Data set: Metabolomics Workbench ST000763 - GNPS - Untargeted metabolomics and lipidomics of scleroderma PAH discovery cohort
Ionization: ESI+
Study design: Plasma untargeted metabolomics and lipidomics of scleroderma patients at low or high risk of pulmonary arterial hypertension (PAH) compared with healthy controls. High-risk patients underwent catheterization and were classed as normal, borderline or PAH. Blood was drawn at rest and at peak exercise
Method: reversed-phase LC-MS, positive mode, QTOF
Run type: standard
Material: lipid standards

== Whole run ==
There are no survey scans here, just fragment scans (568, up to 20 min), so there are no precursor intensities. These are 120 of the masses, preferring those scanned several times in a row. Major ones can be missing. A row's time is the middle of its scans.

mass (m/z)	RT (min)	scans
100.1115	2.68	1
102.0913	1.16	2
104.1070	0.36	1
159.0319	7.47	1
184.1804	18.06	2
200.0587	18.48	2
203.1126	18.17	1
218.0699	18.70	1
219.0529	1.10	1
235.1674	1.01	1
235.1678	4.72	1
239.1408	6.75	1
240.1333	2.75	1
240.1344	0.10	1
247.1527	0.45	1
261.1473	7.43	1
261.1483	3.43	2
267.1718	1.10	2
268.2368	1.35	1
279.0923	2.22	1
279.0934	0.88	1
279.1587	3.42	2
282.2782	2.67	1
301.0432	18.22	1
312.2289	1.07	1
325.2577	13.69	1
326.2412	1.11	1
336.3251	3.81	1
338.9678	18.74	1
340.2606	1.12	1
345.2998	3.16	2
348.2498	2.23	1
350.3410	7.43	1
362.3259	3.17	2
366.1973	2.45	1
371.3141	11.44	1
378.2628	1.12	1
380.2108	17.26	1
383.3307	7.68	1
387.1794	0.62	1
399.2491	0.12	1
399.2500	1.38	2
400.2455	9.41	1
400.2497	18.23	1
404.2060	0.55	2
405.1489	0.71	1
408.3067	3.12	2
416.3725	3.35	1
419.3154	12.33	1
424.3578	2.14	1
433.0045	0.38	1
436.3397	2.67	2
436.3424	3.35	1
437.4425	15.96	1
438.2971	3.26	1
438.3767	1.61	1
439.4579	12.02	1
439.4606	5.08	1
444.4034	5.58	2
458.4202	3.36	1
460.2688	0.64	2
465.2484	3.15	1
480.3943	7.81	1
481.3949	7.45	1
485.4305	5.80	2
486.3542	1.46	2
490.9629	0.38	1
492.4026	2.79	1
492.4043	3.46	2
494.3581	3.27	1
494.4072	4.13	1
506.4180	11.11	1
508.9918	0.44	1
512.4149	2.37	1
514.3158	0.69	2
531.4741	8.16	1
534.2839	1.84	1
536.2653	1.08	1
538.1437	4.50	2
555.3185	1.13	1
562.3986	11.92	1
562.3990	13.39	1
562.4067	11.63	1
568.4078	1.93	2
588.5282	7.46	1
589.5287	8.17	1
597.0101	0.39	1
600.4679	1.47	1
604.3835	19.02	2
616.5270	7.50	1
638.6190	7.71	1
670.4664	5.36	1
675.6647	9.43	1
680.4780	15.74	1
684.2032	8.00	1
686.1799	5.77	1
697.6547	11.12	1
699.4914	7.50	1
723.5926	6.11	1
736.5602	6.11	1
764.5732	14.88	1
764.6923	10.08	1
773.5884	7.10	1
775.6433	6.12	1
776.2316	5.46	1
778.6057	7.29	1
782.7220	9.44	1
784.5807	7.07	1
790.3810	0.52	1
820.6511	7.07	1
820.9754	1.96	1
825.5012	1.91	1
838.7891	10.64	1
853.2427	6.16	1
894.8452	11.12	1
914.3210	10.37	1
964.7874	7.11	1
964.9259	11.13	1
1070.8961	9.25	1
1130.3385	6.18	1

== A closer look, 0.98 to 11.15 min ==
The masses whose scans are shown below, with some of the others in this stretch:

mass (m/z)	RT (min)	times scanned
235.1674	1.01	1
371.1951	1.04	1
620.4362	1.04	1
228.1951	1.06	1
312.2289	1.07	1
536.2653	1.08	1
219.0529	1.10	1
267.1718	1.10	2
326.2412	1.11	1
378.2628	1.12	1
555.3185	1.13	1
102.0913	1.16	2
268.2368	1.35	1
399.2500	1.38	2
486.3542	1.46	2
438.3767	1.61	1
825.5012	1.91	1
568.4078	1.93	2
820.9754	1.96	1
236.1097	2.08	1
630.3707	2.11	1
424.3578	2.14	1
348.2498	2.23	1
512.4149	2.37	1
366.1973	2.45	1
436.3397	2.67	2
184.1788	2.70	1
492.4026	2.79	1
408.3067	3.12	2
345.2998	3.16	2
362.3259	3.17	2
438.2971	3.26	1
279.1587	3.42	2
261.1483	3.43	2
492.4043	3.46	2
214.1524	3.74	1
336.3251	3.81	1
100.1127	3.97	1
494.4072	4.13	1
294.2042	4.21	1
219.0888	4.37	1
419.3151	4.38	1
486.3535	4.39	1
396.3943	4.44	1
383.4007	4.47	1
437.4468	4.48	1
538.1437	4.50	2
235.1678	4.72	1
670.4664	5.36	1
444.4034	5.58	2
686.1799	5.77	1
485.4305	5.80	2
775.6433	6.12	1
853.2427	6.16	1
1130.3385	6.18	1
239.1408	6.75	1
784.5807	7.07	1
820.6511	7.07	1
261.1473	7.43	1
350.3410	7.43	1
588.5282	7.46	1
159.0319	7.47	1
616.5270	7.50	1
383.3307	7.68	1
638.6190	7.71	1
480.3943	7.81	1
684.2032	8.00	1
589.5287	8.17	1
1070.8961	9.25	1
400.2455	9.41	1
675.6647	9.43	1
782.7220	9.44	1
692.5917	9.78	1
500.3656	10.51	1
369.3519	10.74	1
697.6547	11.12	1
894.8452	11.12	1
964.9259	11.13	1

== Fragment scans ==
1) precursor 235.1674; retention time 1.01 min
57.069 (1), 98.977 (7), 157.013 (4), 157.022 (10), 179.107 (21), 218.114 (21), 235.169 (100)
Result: Ion formula probably C15H23O2+. A better scan would help confirm this.

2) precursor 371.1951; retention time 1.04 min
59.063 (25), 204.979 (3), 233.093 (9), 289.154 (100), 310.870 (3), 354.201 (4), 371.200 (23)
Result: Candidate ion formulas, none certain: C21H27N2O4+, score 0.18.

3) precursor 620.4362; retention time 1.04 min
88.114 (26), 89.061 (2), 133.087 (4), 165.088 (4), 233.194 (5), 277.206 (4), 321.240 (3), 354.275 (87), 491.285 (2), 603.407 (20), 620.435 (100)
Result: [M+NH4]+ of C32H58O10; best candidate, uncertain: Igepal CA, CC(C)(C)CC(C)(C)c1ccc(OCCOCCOCCOCCOCCOCCOCCOCCOCCO)cc1. Likely class: Benzene and substituted derivatives. A better scan would help confirm this.
Peaks:
133.087 C6H13O3+
603.407 C32H59O10+ (loss of NH3)
620.435 C32H62NO10+ (precursor)
Candidates for C32H58O10 [M+NH4]+, with the chance of each:
Igepal CA, CC(C)(C)CC(C)(C)c1ccc(OCCOCCOCCOCCOCCOCCOCCOCCOCCO)cc1, p=0.54
CCCCCCCCc1ccc(OCCOCCOCCOCCOCCOCCOCCOCCOCCO)cc1, p=0.12
other, p=0.34

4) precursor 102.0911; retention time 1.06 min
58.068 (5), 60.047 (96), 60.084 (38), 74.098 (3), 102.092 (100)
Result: Ion formula probably C5H12NO+.

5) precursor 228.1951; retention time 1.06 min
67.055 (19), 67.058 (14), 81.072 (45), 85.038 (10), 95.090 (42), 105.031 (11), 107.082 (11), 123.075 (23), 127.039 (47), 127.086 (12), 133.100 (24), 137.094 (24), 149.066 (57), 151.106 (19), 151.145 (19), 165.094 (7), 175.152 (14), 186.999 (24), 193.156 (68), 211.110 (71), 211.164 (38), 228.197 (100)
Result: The ion is C13H26NO2+. Much of the strong signal is not assigned to this ion.

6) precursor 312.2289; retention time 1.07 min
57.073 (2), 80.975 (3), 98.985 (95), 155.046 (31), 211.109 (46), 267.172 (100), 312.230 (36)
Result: Ion C14H35NO4P+, likely [M+NH4]+ of C14H31O4P; structure open. Likely class: Organic phosphoric acids and derivatives.
Peaks:
98.985 H4O4P+
155.046 C4H12O4P+ (loss of C10H23N)
211.109 C8H20O4P+ (loss of C6H15N)
267.172 C12H28O4P+ (loss of C2H7N)
312.230 C14H35NO4P+ (precursor)
Candidates for C14H31O4P [M+NH4]+, with the chance of each:
dibutyl hexyl phosphate, CCCCCCOP(=O)(OCCCC)OCCCC, p=0.11
butyl ethyl octyl phosphate, CCCCCCCCOP(=O)(OCC)OCCCC, p=0.04
other, p=0.85

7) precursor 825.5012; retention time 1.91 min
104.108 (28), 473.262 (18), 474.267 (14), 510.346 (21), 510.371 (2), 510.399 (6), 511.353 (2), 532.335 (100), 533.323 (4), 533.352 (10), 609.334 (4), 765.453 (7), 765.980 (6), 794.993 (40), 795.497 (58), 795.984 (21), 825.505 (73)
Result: Mass differences fit CH2O to 795.497. Fragments with one fitting formula: 104.108 C5H14NO+. Often a marker: 104.108 (choline); isomers are possible.

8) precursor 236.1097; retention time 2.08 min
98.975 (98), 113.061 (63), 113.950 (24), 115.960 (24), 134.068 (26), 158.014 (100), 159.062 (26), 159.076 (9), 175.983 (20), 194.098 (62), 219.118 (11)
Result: Fragments with one fitting formula: 159.076 C6H11N2O3+.

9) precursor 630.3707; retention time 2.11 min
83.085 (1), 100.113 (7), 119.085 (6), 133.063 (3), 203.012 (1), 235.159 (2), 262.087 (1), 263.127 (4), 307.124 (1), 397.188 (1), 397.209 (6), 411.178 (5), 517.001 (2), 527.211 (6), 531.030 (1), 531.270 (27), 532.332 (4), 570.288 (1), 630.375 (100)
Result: Fragments with one fitting formula: 119.085 C9H11+, 100.113 C6H14N+.

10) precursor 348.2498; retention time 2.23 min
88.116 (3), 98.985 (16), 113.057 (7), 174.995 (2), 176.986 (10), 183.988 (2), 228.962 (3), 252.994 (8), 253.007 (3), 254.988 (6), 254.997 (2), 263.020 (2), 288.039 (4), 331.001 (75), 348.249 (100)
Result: Ion formula probably C19H35NNaO3+. Another ion of the same compound would help confirm this.

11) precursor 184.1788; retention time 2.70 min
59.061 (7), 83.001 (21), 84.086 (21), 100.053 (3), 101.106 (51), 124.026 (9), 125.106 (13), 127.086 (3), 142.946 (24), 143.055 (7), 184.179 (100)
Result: Mass differences fit C3H9N to 125.106.

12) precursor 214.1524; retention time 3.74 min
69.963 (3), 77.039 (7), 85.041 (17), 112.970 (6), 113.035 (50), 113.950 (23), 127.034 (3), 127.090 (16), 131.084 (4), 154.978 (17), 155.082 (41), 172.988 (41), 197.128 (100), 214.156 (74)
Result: No confident match or formula.

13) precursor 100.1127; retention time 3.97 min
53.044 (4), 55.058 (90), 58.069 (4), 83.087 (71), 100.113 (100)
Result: The ion is C6H14N+.

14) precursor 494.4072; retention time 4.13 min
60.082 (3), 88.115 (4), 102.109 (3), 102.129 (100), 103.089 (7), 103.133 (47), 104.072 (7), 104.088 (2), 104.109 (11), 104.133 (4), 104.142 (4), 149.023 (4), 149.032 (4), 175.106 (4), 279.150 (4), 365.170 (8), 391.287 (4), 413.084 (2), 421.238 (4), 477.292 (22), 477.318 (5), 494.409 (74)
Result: Fragments with one fitting formula: 104.072 C4H10NO2+, 102.129 C6H16N+.

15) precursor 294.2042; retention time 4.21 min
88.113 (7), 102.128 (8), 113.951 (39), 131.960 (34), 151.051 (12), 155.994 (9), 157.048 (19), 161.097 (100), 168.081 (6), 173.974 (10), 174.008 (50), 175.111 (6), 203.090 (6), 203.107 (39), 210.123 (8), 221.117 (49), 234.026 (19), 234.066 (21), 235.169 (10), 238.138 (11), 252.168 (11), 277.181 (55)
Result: Fragments with one fitting formula: 102.128 C6H16N+, 88.113 C5H14N+.

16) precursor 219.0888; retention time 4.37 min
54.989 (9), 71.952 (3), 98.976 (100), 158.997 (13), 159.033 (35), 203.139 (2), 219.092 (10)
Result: Likely metal adduct ion.

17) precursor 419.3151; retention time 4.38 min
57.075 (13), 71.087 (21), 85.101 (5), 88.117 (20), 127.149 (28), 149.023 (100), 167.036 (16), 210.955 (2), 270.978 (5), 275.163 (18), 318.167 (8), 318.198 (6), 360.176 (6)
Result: Ion C26H43O4+, likely [M+H]+ of C26H42O4; structure open. Likely class: Benzene and substituted derivatives. A better scan would help confirm this.
Peaks:
85.101 C6H13+
127.149 C9H19+
149.023 C8H5O3+
275.163 C17H23O3+ (loss of C9H20O)
Candidates for C26H42O4 [M+H]+, with the chance of each:
Diisononyl phthalate, CC(C)CCCCCCOC(=O)c1ccccc1C(=O)OCCCCCCC(C)C, p=0.25
Dinonyl phthalate, CCCCCCCCCOC(=O)c1ccccc1C(=O)OCCCCCCCCC, p=0.05
bis(5-ethylheptyl) benzene-1,2-dicarboxylate, CCC(CC)CCCCOC(=O)c1ccccc1C(=O)OCCCCC(CC)CC, p=0.05
bis(3,4,4-trimethylhexyl) benzene-1,2-dicarboxylate, CCC(C)(C)C(C)CCOC(=O)c1ccccc1C(=O)OCCC(C)C(C)(C)CC, p=0.04
bis(4,6-dimethylheptyl) benzene-1,2-dicarboxylate, CC(C)CC(C)CCCOC(=O)c1ccccc1C(=O)OCCCC(C)CC(C)C, p=0.04
other, p=0.57

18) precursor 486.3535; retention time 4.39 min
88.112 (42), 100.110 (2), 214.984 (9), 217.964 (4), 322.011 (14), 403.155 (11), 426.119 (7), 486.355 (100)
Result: Ion formula probably C28H49NNaO4+. Another ion of the same compound would help confirm this.
Peaks:
88.112 C5H14N+
486.355 C28H49NNaO4+ (precursor)

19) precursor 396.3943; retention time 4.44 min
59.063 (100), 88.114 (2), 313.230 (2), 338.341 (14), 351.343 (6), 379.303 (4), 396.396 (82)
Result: Ion formula probably C24H50N3O+. Another ion of the same compound would help confirm this.

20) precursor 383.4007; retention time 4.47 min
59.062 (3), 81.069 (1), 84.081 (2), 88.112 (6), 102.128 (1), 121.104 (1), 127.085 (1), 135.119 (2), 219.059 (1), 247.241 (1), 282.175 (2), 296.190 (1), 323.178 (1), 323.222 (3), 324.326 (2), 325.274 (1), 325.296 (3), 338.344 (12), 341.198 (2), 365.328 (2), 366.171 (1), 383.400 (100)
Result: Ion formula probably C24H51N2O+. A better scan would help confirm this.
Peaks:
81.069 C6H9+
84.081 C5H10N+
88.112 C5H14N+
102.128 C6H16N+
324.326 C21H42NO+ (loss of C3H9N)
338.344 C22H44NO+ (loss of C2H7N)
383.400 C24H51N2O+ (precursor)
Candidates for C24H50N2O [M+H]+, with the chance of each:
N-[3-(dimethylamino)propyl]nonadecanamide, CCCCCCCCCCCCCCCCCCC(=O)NCCCN(C)C, p=0.11
N-[4-(dimethylamino)butyl]octadecanamide, CCCCCCCCCCCCCCCCCC(=O)NCCCCN(C)C, p=0.05
other, p=0.84

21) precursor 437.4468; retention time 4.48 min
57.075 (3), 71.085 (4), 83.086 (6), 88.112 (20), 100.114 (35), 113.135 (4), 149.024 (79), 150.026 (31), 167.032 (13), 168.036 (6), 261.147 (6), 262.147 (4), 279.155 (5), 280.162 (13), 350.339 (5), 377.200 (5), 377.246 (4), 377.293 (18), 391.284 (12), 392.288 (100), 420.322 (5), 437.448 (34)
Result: Ion formula probably C28H57N2O+. A better scan would help confirm this.

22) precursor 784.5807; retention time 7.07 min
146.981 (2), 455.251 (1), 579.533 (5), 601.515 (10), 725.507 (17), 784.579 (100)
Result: Tentatively the lipid PC 34:0 (C42H84NO8P, [M+Na]+).
Peaks:
146.981 C2H5NaO4P+
725.507 C39H75NaO8P+ (loss of C3H9N)
784.579 C42H84NNaO8P+ (precursor)

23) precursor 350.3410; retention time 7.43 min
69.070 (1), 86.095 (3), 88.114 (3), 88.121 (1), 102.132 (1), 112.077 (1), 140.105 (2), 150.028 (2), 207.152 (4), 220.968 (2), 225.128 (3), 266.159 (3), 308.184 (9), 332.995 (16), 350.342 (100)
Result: Ion formula probably C23H44NO+. This spectrum alone may not be enough to confirm it.

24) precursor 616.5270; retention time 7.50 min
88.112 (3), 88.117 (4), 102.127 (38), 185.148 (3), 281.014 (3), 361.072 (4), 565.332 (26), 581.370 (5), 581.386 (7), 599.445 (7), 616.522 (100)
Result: Fragments with one fitting formula: 102.127 C6H16N+, 88.112 C5H14N+.

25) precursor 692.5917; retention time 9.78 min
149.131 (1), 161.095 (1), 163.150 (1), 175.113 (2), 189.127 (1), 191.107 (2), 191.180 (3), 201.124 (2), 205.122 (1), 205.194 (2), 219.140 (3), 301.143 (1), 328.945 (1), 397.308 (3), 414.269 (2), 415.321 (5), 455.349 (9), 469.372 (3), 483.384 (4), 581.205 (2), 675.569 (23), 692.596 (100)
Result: Ion C46H78NO3+, likely [M+NH4]+ of C46H74O3; structure open.
Peaks:
161.095 C11H13O+
163.150 C12H19+
175.113 C12H15O+
189.127 C13H17O+
191.107 C12H15O2+
191.180 C14H23+
205.122 C13H17O2+
397.308 C27H41O2+
415.321 C27H43O3+
455.349 C30H47O3+
469.372 C31H49O3+
483.384 C32H51O3+
675.569 C46H75O3+ (loss of NH3)
692.596 C46H78NO3+ (precursor)
Candidates for C46H74O3 [M+NH4]+, with the chance of each:
CCCCCCCCC=CCCCCCCCC(=O)Oc1cc2c(c(C)c1C)OC(C)(CCC=C(C)CCC=C(C)CCC=C(C)C)CC2 (in silico), p=0.17
CCCCCCCCC=CCCCCCCCC(=O)Oc1cc(C)c2c(c1C)CCC(C)(CCC=C(C)CCC=C(C)CCC=C(C)C)O2 (in silico), p=0.04
other, p=0.79

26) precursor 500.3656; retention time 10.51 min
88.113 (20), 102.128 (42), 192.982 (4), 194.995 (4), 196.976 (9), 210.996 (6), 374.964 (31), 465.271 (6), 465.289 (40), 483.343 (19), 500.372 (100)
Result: Fragments with one fitting formula: 102.128 C6H16N+, 88.113 C5H14N+.

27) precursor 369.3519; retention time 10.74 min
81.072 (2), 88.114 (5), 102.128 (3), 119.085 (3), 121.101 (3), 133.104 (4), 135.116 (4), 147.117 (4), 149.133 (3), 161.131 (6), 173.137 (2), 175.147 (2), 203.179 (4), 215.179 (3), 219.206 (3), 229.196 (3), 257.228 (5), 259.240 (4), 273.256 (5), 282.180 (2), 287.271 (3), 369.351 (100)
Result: Ion formula probably C27H45+.

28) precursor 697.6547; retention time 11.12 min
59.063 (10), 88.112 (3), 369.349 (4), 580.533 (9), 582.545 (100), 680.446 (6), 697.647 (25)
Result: Candidate ion formulas, none certain: C46H85N2O2+, score 0.11.

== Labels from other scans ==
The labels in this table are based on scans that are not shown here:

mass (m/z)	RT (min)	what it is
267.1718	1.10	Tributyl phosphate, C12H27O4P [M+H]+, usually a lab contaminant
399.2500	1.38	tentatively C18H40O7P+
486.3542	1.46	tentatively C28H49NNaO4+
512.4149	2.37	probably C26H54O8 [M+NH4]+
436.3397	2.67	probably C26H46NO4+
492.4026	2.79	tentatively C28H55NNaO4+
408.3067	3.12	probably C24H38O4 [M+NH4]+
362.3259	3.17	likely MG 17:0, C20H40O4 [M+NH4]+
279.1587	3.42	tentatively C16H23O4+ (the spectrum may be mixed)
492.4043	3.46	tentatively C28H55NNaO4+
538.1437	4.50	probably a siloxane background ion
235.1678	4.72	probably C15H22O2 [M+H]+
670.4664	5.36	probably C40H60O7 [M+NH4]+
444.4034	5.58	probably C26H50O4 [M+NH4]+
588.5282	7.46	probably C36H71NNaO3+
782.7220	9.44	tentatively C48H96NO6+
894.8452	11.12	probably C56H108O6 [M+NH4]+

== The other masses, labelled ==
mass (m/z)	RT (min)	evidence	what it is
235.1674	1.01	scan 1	tentatively C15H23O2+
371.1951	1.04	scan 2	not assigned
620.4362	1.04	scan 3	tentatively Igepal CA, C32H58O10 [M+NH4]+, usually a lab contaminant
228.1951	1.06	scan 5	probably C13H26NO2+ (the spectrum may be mixed)
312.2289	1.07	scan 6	probably C14H31O4P [M+NH4]+
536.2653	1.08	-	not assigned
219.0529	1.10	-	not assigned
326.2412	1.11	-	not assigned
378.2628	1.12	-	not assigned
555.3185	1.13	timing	probably [2M+Na]+ of the molecule that gives 267.1718 (Tributyl phosphate), usually a lab contaminant
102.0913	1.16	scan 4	tentatively C5H12NO+
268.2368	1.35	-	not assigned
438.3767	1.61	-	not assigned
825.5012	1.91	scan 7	not assigned
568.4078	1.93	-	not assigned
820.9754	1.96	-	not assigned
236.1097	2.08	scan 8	not assigned
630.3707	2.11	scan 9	not assigned
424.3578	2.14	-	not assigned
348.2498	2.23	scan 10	tentatively C19H35NNaO3+
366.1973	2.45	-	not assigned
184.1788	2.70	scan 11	not assigned
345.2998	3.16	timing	probably [M+H]+ of the molecule that gives 362.3259 (likely MG 17:0)
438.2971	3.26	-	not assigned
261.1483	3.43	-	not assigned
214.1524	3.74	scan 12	not assigned
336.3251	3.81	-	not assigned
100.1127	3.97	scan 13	probably C6H14N+
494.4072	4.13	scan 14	not assigned
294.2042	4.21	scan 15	not assigned
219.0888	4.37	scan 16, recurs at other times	probably a metal adduct ion (perhaps background, or a peak's tail)
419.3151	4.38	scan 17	probably C26H42O4 [M+H]+
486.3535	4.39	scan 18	tentatively C28H49NNaO4+
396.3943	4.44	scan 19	tentatively C24H50N3O+
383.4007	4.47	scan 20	tentatively C24H51N2O+
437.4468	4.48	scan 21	tentatively C28H57N2O+
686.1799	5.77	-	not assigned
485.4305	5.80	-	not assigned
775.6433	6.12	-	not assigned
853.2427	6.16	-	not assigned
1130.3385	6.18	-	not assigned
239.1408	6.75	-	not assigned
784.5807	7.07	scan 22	tentatively PC 34:0, C42H84NO8P [M+Na]+
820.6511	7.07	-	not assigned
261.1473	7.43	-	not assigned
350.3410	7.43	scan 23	tentatively C23H44NO+
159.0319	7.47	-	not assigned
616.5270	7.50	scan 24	not assigned
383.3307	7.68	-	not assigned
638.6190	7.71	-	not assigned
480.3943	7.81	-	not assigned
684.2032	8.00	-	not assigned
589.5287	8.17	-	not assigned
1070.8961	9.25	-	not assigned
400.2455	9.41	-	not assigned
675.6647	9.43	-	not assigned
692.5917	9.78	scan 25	probably C46H74O3 [M+NH4]+
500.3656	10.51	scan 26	not assigned
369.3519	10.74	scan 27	tentatively C27H45+
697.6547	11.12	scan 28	not assigned
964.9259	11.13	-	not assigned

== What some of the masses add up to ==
- At 1.10 min, 2 masses probably come from one molecule, Tributyl phosphate (C12H27O4P), usually a lab contaminant: 267.1718 [M+H]+ and 555.3185 [2M+Na]+.
- At 3.17 min, 2 masses probably come from one molecule, likely MG 17:0 (C20H40O4): 362.3259 [M+NH4]+ and 345.2998 [M+H]+.